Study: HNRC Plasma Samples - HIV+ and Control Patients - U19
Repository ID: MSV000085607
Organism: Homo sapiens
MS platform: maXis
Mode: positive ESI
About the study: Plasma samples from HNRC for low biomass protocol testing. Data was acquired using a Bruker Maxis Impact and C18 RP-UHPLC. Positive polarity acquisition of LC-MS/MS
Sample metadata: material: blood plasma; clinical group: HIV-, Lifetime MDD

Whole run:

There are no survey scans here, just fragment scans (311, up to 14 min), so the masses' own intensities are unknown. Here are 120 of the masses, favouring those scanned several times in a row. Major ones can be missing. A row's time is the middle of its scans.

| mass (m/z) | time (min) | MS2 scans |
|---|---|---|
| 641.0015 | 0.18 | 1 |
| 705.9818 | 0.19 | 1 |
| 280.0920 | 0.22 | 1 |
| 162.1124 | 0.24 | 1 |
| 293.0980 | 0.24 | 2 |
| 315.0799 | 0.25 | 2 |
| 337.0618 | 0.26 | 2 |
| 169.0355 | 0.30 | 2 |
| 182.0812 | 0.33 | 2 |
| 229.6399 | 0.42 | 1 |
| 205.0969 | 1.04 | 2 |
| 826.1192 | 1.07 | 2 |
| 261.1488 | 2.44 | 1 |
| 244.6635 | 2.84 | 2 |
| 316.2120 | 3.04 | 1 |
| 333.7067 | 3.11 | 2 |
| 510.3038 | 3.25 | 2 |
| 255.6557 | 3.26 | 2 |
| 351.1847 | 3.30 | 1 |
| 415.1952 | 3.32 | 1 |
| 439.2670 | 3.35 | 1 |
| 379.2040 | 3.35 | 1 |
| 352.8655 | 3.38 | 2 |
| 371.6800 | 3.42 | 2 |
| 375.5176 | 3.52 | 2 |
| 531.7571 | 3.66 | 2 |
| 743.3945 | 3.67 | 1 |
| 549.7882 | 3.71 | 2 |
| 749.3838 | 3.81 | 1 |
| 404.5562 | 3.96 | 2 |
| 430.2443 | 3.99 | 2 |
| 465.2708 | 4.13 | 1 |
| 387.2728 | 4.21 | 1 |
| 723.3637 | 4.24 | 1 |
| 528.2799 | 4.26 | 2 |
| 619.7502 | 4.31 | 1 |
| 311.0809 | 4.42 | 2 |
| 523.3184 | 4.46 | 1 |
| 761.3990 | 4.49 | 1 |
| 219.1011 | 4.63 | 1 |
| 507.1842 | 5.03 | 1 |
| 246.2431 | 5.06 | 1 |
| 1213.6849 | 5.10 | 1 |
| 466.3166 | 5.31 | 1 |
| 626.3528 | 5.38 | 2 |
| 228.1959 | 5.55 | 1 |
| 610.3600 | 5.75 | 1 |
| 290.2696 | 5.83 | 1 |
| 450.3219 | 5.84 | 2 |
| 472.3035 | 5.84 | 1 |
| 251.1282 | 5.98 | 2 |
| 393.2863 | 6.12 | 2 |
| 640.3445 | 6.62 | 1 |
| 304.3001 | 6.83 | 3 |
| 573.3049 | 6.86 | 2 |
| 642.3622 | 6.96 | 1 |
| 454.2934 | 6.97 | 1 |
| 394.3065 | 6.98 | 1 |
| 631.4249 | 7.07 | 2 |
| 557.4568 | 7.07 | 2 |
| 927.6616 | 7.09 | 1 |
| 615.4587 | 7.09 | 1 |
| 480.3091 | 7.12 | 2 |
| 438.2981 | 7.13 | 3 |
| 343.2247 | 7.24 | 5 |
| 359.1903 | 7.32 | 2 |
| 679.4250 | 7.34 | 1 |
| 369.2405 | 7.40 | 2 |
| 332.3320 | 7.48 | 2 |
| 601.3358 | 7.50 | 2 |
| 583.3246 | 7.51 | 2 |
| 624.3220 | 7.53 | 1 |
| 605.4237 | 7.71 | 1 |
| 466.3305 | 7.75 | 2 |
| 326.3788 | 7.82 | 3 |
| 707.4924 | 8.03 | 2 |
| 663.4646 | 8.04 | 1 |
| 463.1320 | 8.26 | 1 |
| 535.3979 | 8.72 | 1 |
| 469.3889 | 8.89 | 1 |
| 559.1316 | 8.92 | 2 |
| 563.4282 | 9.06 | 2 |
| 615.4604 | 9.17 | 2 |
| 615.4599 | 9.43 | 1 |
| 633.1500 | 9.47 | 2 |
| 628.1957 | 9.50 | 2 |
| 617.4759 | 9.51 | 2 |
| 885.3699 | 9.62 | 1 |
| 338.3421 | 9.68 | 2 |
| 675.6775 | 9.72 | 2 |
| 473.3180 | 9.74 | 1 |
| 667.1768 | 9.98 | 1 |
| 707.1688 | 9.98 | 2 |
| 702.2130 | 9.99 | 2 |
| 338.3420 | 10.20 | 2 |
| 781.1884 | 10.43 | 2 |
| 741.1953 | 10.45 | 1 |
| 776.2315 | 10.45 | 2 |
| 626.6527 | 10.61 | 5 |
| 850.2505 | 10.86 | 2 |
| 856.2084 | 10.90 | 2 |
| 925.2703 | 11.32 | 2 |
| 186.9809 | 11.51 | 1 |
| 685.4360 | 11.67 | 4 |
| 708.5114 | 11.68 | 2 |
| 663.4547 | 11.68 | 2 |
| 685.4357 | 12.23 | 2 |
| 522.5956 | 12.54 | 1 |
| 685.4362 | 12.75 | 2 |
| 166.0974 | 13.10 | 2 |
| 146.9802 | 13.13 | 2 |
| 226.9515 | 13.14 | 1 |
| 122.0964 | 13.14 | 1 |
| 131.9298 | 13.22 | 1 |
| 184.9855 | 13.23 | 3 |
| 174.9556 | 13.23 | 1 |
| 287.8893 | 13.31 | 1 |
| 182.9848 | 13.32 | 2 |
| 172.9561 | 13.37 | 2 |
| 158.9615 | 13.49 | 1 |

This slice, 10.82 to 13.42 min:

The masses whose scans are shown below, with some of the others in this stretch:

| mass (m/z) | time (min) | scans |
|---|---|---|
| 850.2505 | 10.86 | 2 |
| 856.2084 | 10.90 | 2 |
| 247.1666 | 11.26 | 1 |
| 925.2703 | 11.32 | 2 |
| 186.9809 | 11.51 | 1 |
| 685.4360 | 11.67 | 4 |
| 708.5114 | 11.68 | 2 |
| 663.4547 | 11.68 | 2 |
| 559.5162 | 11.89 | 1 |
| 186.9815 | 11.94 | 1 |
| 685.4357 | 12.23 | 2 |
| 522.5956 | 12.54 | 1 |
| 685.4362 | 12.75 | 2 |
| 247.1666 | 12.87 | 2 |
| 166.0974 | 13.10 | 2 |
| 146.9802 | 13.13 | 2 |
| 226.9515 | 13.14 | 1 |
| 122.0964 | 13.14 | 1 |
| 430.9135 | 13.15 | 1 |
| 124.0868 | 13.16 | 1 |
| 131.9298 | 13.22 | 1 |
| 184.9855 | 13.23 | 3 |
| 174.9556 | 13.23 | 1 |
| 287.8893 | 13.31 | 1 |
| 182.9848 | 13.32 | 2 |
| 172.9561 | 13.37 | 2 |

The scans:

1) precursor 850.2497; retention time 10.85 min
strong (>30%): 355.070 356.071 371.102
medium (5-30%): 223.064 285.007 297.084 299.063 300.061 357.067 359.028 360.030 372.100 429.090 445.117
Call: Likely siloxane background ion.

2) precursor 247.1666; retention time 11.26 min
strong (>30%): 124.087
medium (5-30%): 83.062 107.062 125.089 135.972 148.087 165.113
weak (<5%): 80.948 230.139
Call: Ion formula probably C12H19N6+. This spectrum alone may not be enough to confirm it.
Fragment ions:
230.139 C12H16N5+ (NH3 lost)
165.113 C8H13N4+ (C4H6N2 lost)
148.087 C8H10N3+ (C4H9N3 lost)
124.087 C6H10N3+

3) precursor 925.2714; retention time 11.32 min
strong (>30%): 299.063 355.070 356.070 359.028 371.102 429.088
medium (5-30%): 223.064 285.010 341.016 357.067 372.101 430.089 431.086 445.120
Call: Likely siloxane background ion.

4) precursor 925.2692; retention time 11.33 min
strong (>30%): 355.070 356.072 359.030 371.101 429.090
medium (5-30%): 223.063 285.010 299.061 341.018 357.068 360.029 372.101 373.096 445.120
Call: Likely siloxane background ion.

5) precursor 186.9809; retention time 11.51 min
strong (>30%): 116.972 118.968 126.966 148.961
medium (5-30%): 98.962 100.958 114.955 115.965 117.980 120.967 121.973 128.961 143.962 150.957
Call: Likely inorganic or metal-containing ion.

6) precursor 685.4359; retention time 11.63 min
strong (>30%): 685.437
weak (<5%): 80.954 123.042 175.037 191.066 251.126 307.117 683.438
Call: Ion formula probably C42H63NaO4P+. Another ion of the same compound would help confirm this.

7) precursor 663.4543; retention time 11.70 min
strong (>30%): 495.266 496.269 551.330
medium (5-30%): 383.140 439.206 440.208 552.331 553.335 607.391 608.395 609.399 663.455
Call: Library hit: Tris(2,4-di-tert-butylphenyl)phosphate; C42H63O4P; [M+H]+; CC(C)(C)c1ccc(OP(=O)(Oc2ccc(C(C)(C)C)cc2C(C)(C)C)Oc2ccc(C(C)(C)C)cc2C(C)(C)C)c(C(C)(C)C)c1.
Fragment ions:
663.455 precursor
607.391 C38H56O4P+ (C4H8 lost)
551.330 C34H48O4P+
495.266 C30H40O4P+
383.140 C22H24O4P+

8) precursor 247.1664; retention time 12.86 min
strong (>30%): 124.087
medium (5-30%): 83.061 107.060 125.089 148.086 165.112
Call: Ion formula probably C12H19N6+.
Fragment ions:
148.086 C8H10N3+ (C4H9N3 lost)
124.087 C6H10N3+
107.060 C6H7N2+
83.061 C4H7N2+

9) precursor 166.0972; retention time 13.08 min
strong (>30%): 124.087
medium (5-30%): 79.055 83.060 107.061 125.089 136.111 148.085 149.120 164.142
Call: C8H12N3O+; most likely C8H11N3O as [M+H]+. No structure assigned. A better scan would help confirm this.
Fragment ions:
124.087 C6H10N3+ (C2H2O lost)
107.061 C6H7N2+ (C2H5NO lost)
83.060 C4H7N2+ (C4H5NO lost)

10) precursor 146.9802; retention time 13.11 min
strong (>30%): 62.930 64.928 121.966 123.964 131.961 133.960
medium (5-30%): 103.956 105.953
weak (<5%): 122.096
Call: Likely inorganic or metal-containing ion.

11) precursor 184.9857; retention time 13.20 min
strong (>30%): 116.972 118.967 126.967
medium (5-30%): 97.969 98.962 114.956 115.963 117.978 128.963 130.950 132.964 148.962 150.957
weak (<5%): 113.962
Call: Likely inorganic or metal-containing ion.

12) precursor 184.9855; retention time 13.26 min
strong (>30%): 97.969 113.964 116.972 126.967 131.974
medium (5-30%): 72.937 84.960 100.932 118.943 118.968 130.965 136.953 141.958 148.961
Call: Likely inorganic or metal-containing ion.

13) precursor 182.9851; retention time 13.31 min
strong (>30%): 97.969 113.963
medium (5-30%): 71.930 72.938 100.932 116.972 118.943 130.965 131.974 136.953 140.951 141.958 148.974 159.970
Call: Likely inorganic or metal-containing ion.

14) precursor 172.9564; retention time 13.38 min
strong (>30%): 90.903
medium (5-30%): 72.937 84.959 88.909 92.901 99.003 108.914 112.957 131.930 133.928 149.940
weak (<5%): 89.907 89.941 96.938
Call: Likely inorganic or metal-containing ion.

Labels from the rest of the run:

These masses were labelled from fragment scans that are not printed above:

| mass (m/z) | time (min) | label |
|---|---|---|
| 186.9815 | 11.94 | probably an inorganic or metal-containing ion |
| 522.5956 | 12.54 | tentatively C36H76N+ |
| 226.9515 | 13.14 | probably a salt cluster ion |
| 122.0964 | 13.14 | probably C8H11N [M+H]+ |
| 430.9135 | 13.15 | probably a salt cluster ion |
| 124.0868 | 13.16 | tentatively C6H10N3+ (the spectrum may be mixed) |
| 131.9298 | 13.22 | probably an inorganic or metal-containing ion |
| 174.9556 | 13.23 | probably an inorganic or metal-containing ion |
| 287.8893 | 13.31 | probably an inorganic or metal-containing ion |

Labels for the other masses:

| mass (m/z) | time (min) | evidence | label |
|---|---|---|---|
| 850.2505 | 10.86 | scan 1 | probably a siloxane background ion |
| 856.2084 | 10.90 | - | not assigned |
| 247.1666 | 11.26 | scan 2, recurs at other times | tentatively C12H19N6+ (perhaps background, or a peak's tail) |
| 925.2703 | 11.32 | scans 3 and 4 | probably a siloxane background ion |
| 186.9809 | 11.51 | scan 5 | probably an inorganic or metal-containing ion |
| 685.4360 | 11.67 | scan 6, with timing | probably [M+Na]+ of the molecule that gives 663.4547 (putatively Tris(2,4-di-tert-butylphenyl)phosphate), usually a lab contaminant |
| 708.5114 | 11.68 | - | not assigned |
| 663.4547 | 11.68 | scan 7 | putatively Tris(2,4-di-tert-butylphenyl)phosphate, C42H63O4P [M+H]+, usually a lab contaminant |
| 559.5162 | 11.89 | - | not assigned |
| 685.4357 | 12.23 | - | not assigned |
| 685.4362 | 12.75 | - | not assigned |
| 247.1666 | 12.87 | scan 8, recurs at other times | tentatively C12H19N6+ (perhaps background, or a peak's tail) |
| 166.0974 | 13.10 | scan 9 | probably C8H11N3O [M+H]+ |
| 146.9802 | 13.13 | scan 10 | probably an inorganic or metal-containing ion |
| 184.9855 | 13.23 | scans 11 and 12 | probably an inorganic or metal-containing ion |
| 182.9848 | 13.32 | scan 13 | probably an inorganic or metal-containing ion |
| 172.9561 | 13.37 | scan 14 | probably an inorganic or metal-containing ion |

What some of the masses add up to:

- At 11.68 min, 2 masses probably come from one molecule, putatively Tris(2,4-di-tert-butylphenyl)phosphate (C42H63O4P), usually a lab contaminant: 663.4547 [M+H]+ and 685.4360 [M+Na]+.